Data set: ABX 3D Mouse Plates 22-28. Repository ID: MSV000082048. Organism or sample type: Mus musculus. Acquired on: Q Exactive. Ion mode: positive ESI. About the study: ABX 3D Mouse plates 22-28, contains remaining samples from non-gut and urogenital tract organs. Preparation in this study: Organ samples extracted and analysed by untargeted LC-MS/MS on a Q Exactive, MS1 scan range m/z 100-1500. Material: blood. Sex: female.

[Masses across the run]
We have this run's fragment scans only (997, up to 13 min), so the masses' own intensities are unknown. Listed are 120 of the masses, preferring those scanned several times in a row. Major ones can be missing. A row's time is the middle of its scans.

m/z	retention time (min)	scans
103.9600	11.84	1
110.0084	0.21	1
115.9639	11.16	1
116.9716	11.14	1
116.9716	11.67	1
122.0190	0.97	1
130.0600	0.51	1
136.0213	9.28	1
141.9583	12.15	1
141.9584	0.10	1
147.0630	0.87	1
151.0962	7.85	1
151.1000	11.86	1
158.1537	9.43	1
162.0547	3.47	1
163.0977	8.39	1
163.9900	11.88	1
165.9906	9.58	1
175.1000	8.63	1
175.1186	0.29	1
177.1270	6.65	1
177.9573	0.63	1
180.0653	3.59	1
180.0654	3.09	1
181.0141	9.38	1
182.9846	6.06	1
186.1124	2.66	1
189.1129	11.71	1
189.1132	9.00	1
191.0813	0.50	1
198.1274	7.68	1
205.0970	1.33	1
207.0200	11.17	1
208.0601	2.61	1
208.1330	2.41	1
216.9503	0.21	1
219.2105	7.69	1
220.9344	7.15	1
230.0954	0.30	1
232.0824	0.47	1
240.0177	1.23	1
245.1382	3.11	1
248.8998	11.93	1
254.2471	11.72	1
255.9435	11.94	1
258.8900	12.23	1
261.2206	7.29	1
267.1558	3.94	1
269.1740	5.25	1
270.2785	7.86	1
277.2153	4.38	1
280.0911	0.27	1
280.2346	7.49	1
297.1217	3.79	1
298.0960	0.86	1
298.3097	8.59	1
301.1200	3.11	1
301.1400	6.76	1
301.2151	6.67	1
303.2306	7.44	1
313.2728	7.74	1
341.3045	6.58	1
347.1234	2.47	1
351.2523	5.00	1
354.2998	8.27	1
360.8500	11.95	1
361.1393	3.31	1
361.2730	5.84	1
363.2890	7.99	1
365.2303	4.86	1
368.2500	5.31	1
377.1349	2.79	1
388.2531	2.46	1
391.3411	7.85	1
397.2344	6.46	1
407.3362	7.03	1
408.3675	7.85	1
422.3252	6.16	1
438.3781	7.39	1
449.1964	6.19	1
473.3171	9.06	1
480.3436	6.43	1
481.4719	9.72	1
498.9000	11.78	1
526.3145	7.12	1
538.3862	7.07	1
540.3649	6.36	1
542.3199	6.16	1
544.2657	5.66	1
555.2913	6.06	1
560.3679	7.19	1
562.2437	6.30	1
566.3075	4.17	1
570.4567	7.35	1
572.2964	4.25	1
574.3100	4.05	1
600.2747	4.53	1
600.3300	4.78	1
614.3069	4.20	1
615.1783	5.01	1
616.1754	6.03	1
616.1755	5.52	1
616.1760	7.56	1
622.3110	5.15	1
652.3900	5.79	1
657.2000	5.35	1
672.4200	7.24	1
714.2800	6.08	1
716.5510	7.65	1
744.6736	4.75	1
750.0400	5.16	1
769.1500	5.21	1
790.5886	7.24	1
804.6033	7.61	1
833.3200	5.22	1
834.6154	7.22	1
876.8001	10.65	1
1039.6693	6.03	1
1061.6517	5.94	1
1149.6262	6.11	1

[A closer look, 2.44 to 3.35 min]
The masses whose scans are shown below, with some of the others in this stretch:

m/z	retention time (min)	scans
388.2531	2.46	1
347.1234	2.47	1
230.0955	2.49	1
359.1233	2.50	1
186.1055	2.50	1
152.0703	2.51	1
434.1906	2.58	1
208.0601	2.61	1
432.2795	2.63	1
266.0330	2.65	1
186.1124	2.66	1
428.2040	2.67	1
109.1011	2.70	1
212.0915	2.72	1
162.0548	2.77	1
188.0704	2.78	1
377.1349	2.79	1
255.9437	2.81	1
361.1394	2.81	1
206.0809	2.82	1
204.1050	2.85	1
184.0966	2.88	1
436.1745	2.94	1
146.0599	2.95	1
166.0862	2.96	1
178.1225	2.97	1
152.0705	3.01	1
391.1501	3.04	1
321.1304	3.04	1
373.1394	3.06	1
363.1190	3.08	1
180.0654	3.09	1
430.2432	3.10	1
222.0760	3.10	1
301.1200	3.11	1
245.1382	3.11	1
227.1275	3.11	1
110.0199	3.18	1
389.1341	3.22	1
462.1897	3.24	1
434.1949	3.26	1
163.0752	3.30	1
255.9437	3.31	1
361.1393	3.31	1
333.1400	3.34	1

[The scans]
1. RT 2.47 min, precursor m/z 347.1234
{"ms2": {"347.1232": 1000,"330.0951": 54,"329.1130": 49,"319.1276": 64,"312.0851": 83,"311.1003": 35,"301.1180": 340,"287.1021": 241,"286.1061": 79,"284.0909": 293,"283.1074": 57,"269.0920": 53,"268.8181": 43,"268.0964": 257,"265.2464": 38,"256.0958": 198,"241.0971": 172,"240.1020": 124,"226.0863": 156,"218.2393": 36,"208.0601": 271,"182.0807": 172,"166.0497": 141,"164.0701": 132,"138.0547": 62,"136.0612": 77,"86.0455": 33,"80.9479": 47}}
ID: Ion C17H19N2O6+, likely [M+H]+ of C17H18N2O6; structure open. (p = 0.77).
Peak formulas, by exact mass: 136.0612 = C4H10NO4+; 138.0547 = C7H8NO2+; 164.0701 = C9H10NO2+; 166.0497 = C8H8NO3+; 182.0807 = C9H12NO3+; 208.0601 = C10H10NO4+; 226.0863 = C14H12NO2+; 240.1020 = C15H14NO2+; 241.0971 = C14H13N2O2+; 256.0958 = C15H14NO3+ (loss of C2H5NO3); 268.0964 = C16H14NO3+ (loss of CH5NO3); 269.0920 = C15H13N2O3+ (loss of C2H6O3); 283.1074 = C16H15N2O3+ (loss of CH2O2 + H2O); 284.0909 = C16H14NO4+ (loss of CH5NO2); 286.1061 = C16H16NO4+ (loss of CH3NO2); 287.1021 = C15H15N2O4+ (loss of C2H4O2); 301.1180 = C16H17N2O4+ (loss of CH2O2); 312.0851 = C17H14NO5+ (loss of H2O + NH3); 319.1276 = C16H19N2O5+ (loss of CO); 329.1130 = C17H17N2O5+ (loss of H2O); 347.1232 = C17H19N2O6+ (precursor)

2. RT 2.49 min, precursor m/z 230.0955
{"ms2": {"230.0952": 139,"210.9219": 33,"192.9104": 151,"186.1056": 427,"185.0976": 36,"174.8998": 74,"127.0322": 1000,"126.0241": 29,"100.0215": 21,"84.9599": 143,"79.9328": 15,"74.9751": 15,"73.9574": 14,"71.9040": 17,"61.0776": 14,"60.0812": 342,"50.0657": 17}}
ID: Ion formula C9H16N3O2S+; adduct and structure open. (p = 1.00). Class: Carboxylic acids and derivatives.
Peak formulas, by exact mass: 60.0812 = C3H10N+; 127.0322 = C5H7N2S+; 186.1056 = C8H16N3S+ (loss of CO2); 230.0952 = C9H16N3O2S+ (precursor)

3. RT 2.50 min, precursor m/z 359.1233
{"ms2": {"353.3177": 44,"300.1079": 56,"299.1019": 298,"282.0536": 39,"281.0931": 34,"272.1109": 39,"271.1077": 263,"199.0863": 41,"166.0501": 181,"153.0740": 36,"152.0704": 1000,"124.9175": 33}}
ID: Neutral losses: C2H4O2 to 299.1019. Low-mass fragments fit 152.0704 C8H10NO2+.

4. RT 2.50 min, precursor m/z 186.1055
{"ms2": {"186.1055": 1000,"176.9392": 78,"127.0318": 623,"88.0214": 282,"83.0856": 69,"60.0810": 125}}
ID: Ion formula C8H16N3S+; adduct and structure open. May be an in-source fragment. (p = 0.98).
Peak formulas, by exact mass: 60.0810 = C3H10N+; 83.0856 = C6H11+; 88.0214 = C3H6NS+ (loss of C5H10N2); 127.0318 = C5H7N2S+ (loss of C3H9N); 186.1055 = C8H16N3S+ (precursor)

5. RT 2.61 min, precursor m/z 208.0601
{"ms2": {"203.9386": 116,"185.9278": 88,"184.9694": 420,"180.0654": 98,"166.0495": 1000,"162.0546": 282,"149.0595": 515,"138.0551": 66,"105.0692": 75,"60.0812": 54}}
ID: Ion formula C10H10NO4+; adduct and structure open. (p = 0.99).
Peak formulas, by exact mass: 105.0692 = C8H9+; 138.0551 = C7H8NO2+ (loss of C3H2O2); 149.0595 = C9H9O2+ (loss of CHNO2); 162.0546 = C9H8NO2+ (loss of CH2O2); 166.0495 = C8H8NO3+ (loss of C2H2O); 180.0654 = C9H10NO3+ (loss of CO)

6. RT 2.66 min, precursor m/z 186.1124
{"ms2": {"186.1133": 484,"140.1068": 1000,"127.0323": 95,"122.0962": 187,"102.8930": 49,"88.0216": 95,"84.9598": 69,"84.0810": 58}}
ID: Ion C9H16NO3+, likely [M+H]+ of C9H15NO3; structure open. (p = 0.91). Class: Carboxylic acids and derivatives.
Peak formulas, by exact mass: 84.0810 = C5H10N+; 122.0962 = C8H12N+ (loss of CH2O2 + H2O); 140.1068 = C8H14NO+ (loss of CH2O2); 186.1133 = C9H16NO3+ (precursor)

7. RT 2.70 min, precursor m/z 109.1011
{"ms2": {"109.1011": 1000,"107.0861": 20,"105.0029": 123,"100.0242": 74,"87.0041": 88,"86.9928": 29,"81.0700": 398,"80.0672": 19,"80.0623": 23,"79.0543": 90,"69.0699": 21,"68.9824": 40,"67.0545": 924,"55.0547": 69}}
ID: Ion formula C8H13+; adduct and structure open. (p = 1.00).
Peak formulas, by exact mass: 55.0547 = C4H7+ (loss of C4H6); 67.0545 = C5H7+ (loss of C3H6); 79.0543 = C6H7+ (loss of C2H6); 81.0700 = C6H9+ (loss of C2H4); 109.1011 = C8H13+ (precursor)

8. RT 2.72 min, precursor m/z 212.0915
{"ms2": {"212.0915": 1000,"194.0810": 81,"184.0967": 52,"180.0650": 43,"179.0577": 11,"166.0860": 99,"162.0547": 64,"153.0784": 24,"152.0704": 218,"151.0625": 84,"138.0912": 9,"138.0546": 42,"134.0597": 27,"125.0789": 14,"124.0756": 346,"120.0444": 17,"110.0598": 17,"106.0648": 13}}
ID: Ion C10H14NO4+, likely [M+H]+ of C10H13NO4; structure open. (p = 0.98).
Peak formulas, by exact mass: 110.0598 = C6H8NO+; 120.0444 = C7H6NO+ (loss of C3H8O3); 124.0756 = C7H10NO+ (loss of C3H4O3); 134.0597 = C8H8NO+ (loss of C2H6O3); 138.0546 = C7H8NO2+ (loss of C3H6O2); 151.0625 = C8H9NO2+•; 152.0704 = C8H10NO2+ (loss of C2H4O2); 162.0547 = C9H8NO2+; 166.0860 = C9H12NO2+ (loss of CH2O2); 180.0650 = C9H10NO3+ (loss of CH4O); 184.0967 = C9H14NO3+ (loss of CO); 194.0810 = C10H12NO3+ (loss of H2O); 212.0915 = C10H14NO4+ (precursor)

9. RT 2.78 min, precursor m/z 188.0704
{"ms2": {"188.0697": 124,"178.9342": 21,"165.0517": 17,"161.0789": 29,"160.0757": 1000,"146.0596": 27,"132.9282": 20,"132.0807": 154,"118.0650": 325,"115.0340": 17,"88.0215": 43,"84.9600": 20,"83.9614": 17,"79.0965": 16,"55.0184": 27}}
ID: Ion formula C11H10NO2+; adduct and structure open. (p = 1.00).
Peak formulas, by exact mass: 118.0650 = C8H8N+ (loss of C3H2O2); 132.0807 = C9H10N+ (loss of C2O2); 160.0757 = C10H10NO+ (loss of CO); 188.0697 = C11H10NO2+ (precursor)

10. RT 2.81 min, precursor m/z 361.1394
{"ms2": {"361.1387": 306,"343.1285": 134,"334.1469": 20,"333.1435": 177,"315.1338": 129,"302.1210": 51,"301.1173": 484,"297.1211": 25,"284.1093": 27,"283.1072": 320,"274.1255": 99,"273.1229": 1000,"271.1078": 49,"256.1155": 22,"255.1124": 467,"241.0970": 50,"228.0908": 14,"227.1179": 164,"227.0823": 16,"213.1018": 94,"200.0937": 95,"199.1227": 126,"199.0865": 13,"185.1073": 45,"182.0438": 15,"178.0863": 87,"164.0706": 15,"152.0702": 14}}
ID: Ion C18H21N2O6+, likely [M+H]+ of C18H20N2O6; structure open. (p = 0.97).
Ranked candidates for C18H20N2O6 [M+H]+: CC1=C(CCC(=O)O)C(=Cc2[nH]c(C=O)c(C)c2CCC(=O)O)NC1=O (in silico) 0.09; Cc1c(-c2[nH]c(C=O)c(CCC(=O)O)c2C)[nH]c(C=O)c1CCC(=O)O (in silico) 0.03; Cc1c(C=O)[nH]c(-c2[nH]c(C=O)c(C)c2CCC(=O)O)c1CCC(=O)O (in silico) 0.03; none of these 0.85
Peak formulas, by exact mass: 178.0863 = C10H12NO2+; 185.1073 = C12H13N2+; 199.1227 = C13H15N2+; 213.1018 = C13H13N2O+; 227.1179 = C14H15N2O+; 241.0970 = C14H13N2O2+; 255.1124 = C15H15N2O2+; 271.1078 = C15H15N2O3+ (loss of C3H6O3); 273.1229 = C15H17N2O3+ (loss of C3H4O3); 283.1072 = C16H15N2O3+ (loss of C2H6O3); 301.1173 = C16H17N2O4+ (loss of C2H4O2); 315.1338 = C17H19N2O4+ (loss of CH2O2); 333.1435 = C17H21N2O5+ (loss of CO); 343.1285 = C18H19N2O5+ (loss of H2O); 361.1387 = C18H21N2O6+ (precursor)

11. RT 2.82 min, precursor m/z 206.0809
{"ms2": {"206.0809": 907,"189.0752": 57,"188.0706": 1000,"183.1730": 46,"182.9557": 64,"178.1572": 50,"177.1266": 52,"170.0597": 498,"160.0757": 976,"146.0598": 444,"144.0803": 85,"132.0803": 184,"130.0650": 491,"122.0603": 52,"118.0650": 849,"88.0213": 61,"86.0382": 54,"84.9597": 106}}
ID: C11H11NO3, seen as [M+H]+. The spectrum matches Indolelactic acid, OC(Cc1c[nH]c2ccccc12)C(=O)O (MSI level 2). Isomers are not excluded. Compound class: Indoles and derivatives.
Peak formulas, by exact mass: 118.0650 = C8H8N+ (piece *c1c[nH]c2ccccc12); 130.0650 = C9H8N+ indolylmethyl (quinolinium); 132.0803 = C9H10N+ (piece *Cc1c[nH]c2ccccc12); 144.0803 = C10H10N+ (loss of CH2O3); 146.0598 = C9H8NO+ (loss of C2H4O2); 160.0757 = C10H10NO+ (loss of CH2O2); 170.0597 = C11H8NO+ (loss of 2 H2O); 188.0706 = C11H10NO2+ (loss of H2O); 206.0809 = C11H12NO3+ (precursor)

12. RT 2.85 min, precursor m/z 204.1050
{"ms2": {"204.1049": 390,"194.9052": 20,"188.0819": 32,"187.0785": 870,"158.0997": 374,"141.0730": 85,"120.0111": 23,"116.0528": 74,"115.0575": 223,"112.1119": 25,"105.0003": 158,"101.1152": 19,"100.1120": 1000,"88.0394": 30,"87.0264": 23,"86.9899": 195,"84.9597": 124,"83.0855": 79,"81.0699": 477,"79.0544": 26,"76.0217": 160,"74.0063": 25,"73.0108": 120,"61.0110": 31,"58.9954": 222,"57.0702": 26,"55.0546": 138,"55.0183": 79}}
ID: Ion formula C9H18NO2S+; adduct and structure open. (p = 1.00). Class: Carboxylic acids and derivatives.
Peak formulas, by exact mass: 55.0183 = C3H3O+; 55.0546 = C4H7+; 58.9954 = C2H3S+; 73.0108 = C3H5S+; 76.0217 = C2H6NS+; 81.0699 = C6H9+; 83.0855 = C6H11+; 86.9899 = C3H3OS+; 100.1120 = C6H14N+; 105.0003 = C3H5O2S+ (loss of C6H13N); 115.0575 = C6H11S+ (loss of C3H7NO2); 116.0528 = C5H10NS+ (loss of C4H8O2); 141.0730 = C8H13S+ (loss of CH5NO2); 158.0997 = C8H16NS+ (loss of CH2O2); 187.0785 = C9H15O2S+ (loss of NH3); 204.1049 = C9H18NO2S+ (precursor)

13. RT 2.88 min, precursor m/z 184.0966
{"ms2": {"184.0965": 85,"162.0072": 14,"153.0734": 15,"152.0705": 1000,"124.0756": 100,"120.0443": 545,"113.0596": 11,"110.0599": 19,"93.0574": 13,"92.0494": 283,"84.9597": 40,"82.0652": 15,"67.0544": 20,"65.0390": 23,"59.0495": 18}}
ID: Ion C9H14NO3+, likely [M+H]+ of C9H13NO3; structure open. (p = 0.89).
Peak formulas, by exact mass: 92.0494 = C6H6N+ (loss of C3H8O3); 120.0443 = C7H6NO+; 124.0756 = C7H10NO+ (loss of C2H4O2); 152.0705 = C8H10NO2+ (loss of CH4O); 184.0965 = C9H14NO3+ (precursor)

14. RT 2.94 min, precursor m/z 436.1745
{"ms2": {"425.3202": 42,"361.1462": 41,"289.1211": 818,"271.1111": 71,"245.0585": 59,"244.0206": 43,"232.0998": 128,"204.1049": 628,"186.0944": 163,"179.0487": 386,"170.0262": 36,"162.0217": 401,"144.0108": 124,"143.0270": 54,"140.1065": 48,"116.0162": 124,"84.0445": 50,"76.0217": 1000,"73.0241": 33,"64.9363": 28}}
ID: Ion C17H30N3O8S+, likely [M+H]+ of C17H29N3O8S; structure open. (p = 0.95). Class: Carboxylic acids and derivatives.
Peak formulas, by exact mass: 76.0217 = C2H6NS+; 84.0445 = C4H6NO+; 116.0162 = C4H6NOS+; 140.1065 = C8H14NO+; 143.0270 = C5H7N2OS+; 144.0108 = C5H6NO2S+; 162.0217 = C5H8NO3S+; 186.0944 = C9H16NOS+; 204.1049 = C9H18NO2S+; 232.0998 = C10H18NO3S+; 244.0206 = C7H6N3O7+; 245.0585 = C9H13N2O4S+; 271.1111 = C12H19N2O3S+; 289.1211 = C12H21N2O4S+

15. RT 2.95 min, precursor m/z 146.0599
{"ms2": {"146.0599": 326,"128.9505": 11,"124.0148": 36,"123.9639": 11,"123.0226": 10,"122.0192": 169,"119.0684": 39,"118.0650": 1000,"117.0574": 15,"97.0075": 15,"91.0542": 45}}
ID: Ion formula C9H8NO+; adduct and structure open. (p = 1.00). Class: Indoles and derivatives.
Peak formulas, by exact mass: 91.0542 = C7H7+ (loss of C2HNO); 118.0650 = C8H8N+ (loss of CO); 146.0599 = C9H8NO+ (precursor)

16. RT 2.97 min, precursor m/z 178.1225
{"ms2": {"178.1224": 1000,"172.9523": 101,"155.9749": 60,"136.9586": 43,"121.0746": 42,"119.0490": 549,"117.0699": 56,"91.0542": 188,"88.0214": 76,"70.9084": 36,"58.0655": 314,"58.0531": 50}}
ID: Ion formula C11H16NO+; adduct and structure open. (p = 1.00).
Ranked candidates for C11H16NO [M]+: (3-formylphenyl)methyl-trimethylazanium, C[N+](C)(C)Cc1cccc(C=O)c1 0.28; (2-formylphenyl)methyl-trimethylazanium, C[N+](C)(C)Cc1ccccc1C=O 0.27; trimethyl(phenacyl)azanium, C[N+](C)(C)CC(=O)c1ccccc1 0.16; (4-formylphenyl)methyl-trimethylazanium, C[N+](C)(C)Cc1ccc(C=O)cc1 0.04; none of these 0.25
Peak formulas, by exact mass: 58.0655 = C3H8N+; 91.0542 = C7H7+ (loss of C4H9NO); 117.0699 = C9H9+ (loss of C2H7NO); 119.0490 = C8H7O+ (loss of C3H9N); 178.1224 = C11H16NO+ (precursor)

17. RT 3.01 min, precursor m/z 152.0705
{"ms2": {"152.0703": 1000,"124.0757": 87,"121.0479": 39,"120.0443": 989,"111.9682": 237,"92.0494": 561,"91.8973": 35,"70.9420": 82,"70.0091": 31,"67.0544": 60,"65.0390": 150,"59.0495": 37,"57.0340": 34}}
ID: Ion formula C8H10NO2+; adduct and structure open. (p = 1.00).
Peak formulas, by exact mass: 65.0390 = C5H5+ (loss of C3H5NO2); 67.0544 = C5H7+ (loss of C3H3NO2); 92.0494 = C6H6N+ (loss of C2H4O2); 120.0443 = C7H6NO+ (loss of CH4O); 124.0757 = C7H10NO+ (loss of CO); 152.0703 = C8H10NO2+ (precursor)

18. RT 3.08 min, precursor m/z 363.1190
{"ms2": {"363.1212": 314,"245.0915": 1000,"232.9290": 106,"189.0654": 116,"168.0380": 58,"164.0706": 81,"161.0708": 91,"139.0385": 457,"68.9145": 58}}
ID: Formula candidates: C17H19N2O7+, score 0.17. Low-mass fragments fit 139.0385 C7H7O3+.

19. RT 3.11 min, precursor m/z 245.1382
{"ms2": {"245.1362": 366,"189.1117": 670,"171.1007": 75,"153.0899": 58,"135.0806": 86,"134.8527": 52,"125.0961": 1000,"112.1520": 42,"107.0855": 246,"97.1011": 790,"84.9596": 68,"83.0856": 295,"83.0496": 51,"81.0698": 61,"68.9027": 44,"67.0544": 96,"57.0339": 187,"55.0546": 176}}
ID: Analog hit: Diethyl 2-methyl-3-oxosuccinate | CCOC(=O)C(=O)C(C)C(=O)OCC | [M+H]+ | delta +42.0470 | +C3H6. That gives C12H20O5 ([M+H]+). The link is tentative.
Peak formulas, by exact mass: 55.0546 = C4H7+; 57.0339 = C3H5O+; 67.0544 = C5H7+; 81.0698 = C6H9+; 83.0856 = C6H11+; 97.1011 = C7H13+; 107.0855 = C8H11+; 125.0961 = C8H13O+; 135.0806 = C9H11O+; 153.0899 = C9H13O2+ (loss of C3H8O3); 171.1007 = C9H15O3+ (loss of C3H6O2); 189.1117 = C9H17O4+ (loss of C3H4O); 245.1362 = C12H21O5+ (precursor)

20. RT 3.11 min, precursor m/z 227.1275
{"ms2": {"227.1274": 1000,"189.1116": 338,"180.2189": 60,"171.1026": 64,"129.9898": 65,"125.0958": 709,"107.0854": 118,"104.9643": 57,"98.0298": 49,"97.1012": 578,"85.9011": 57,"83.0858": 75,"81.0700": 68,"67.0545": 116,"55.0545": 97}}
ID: Appears at about the same time as scan 19, and the two masses fit one molecule, C12H20O5, as [M+H]+ there and [M+H-H2O]+ here. That would make the ion C12H19O4+.
Peak formulas, by exact mass: 55.0545 = C4H7+; 67.0545 = C5H7+; 81.0700 = C6H9+; 83.0858 = C6H11+; 97.1012 = C7H13+; 107.0854 = C8H11+; 125.0958 = C8H13O+; 189.1116 = C9H17O4+ (loss of C3H2); 227.1274 = C12H19O4+ (precursor)

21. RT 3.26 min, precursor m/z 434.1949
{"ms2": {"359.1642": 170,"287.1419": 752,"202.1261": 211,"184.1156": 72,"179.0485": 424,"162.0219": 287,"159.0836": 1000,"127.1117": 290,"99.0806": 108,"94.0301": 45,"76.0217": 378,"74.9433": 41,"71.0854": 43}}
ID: Ion C18H32N3O7S+, likely [M+H]+ of C18H31N3O7S; structure open. (p = 0.98). Class: Carboxylic acids and derivatives.
Ranked candidates for C18H31N3O7S [M+H]+: CCCCCC(=O)CCSCC(NC(=O)CCC(N)C(=O)O)C(=O)NCC(=O)O (in silico) 0.21; none of these 0.79
Peak formulas, by exact mass: 71.0854 = C5H11+; 76.0217 = C2H6NS+; 99.0806 = C6H11O+; 127.1117 = C8H15O+; 159.0836 = C8H15OS+; 162.0219 = C5H8NO3S+; 184.1156 = C10H18NS+; 202.1261 = C10H20NOS+; 287.1419 = C13H23N2O3S+; 359.1642 = C16H27N2O5S+ (loss of C2H5NO2)

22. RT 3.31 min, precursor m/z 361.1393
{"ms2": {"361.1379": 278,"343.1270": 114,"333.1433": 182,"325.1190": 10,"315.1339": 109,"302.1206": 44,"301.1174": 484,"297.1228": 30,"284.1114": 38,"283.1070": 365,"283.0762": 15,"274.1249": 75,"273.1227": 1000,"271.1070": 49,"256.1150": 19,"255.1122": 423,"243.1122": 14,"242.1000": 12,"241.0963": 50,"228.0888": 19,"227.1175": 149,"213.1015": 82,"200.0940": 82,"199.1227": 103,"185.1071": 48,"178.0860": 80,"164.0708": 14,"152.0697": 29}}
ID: Ion C18H21N2O6+, likely [M+H]+ of C18H20N2O6; structure open. (p = 0.97).
Ranked candidates for C18H20N2O6 [M+H]+: CC1=C(CCC(=O)O)C(=Cc2[nH]c(C=O)c(C)c2CCC(=O)O)NC1=O (in silico) 0.09; Cc1c(-c2[nH]c(C=O)c(CCC(=O)O)c2C)[nH]c(C=O)c1CCC(=O)O (in silico) 0.03; Cc1c(C=O)[nH]c(-c2[nH]c(C=O)c(C)c2CCC(=O)O)c1CCC(=O)O (in silico) 0.03; none of these 0.85
Peak formulas, by exact mass: 178.0860 = C10H12NO2+; 185.1071 = C12H13N2+; 199.1227 = C13H15N2+; 213.1015 = C13H13N2O+; 227.1175 = C14H15N2O+; 241.0963 = C14H13N2O2+; 255.1122 = C15H15N2O2+; 271.1070 = C15H15N2O3+ (loss of C3H6O3); 273.1227 = C15H17N2O3+ (loss of C3H4O3); 283.1070 = C16H15N2O3+ (loss of C2H6O3); 301.1174 = C16H17N2O4+ (loss of C2H4O2); 315.1339 = C17H19N2O4+ (loss of CH2O2); 333.1433 = C17H21N2O5+ (loss of CO); 343.1270 = C18H19N2O5+ (loss of H2O); 361.1379 = C18H21N2O6+ (precursor)

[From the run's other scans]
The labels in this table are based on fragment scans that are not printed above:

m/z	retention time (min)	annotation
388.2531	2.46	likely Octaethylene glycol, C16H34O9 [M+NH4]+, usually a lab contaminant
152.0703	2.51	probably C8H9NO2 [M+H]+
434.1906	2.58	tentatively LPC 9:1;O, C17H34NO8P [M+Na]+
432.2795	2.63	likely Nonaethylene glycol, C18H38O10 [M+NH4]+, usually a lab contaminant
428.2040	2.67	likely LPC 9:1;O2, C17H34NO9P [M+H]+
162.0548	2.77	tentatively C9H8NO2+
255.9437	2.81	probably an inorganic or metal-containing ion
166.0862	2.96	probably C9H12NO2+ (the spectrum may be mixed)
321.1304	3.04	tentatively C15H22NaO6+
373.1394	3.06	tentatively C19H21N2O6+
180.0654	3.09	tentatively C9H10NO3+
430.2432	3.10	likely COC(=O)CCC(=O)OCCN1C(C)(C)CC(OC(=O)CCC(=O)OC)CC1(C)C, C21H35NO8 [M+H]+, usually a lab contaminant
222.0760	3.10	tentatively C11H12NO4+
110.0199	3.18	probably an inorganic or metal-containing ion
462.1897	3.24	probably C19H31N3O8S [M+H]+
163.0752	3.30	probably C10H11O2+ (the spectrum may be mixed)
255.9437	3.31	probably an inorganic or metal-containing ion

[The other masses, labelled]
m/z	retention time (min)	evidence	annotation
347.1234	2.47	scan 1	probably C17H18N2O6 [M+H]+
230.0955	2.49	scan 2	C9H16N3O2S+
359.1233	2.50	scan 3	unassigned
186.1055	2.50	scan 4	C8H16N3S+
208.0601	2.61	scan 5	C10H10NO4+
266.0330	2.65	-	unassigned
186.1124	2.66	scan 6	probably C9H15NO3 [M+H]+
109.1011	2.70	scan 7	C8H13+
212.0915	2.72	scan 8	probably C10H13NO4 [M+H]+
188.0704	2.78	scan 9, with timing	probably [M+H-H2O]+ of the molecule that gives 206.0809 (putatively Indolelactic acid)
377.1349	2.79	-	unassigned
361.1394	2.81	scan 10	probably C18H20N2O6 [M+H]+
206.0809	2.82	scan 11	putatively Indolelactic acid, C11H11NO3 [M+H]+
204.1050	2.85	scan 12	C9H18NO2S+
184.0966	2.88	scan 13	probably C9H13NO3 [M+H]+
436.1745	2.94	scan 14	probably C17H29N3O8S [M+H]+
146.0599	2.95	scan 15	C9H8NO+
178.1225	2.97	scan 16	C11H16NO+
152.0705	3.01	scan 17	C8H10NO2+
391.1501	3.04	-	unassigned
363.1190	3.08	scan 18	unassigned
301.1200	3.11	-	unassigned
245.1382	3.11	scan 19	probably C12H20O5 [M+H]+
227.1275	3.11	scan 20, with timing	probably [M+H-H2O]+ of the molecule that gives 245.1382 (C12H20O5)
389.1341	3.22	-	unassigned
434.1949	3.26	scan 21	probably C18H31N3O7S [M+H]+
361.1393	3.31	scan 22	probably C18H20N2O6 [M+H]+
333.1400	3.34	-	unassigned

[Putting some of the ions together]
- At 2.82 min, 2 masses probably come from one molecule, putatively Indolelactic acid (C11H11NO3): 206.0809 [M+H]+ and 188.0704 [M+H-H2O]+.
- At 3.11 min, 2 masses probably come from one molecule, C12H20O5: 245.1382 [M+H]+ and 227.1275 [M+H-H2O]+.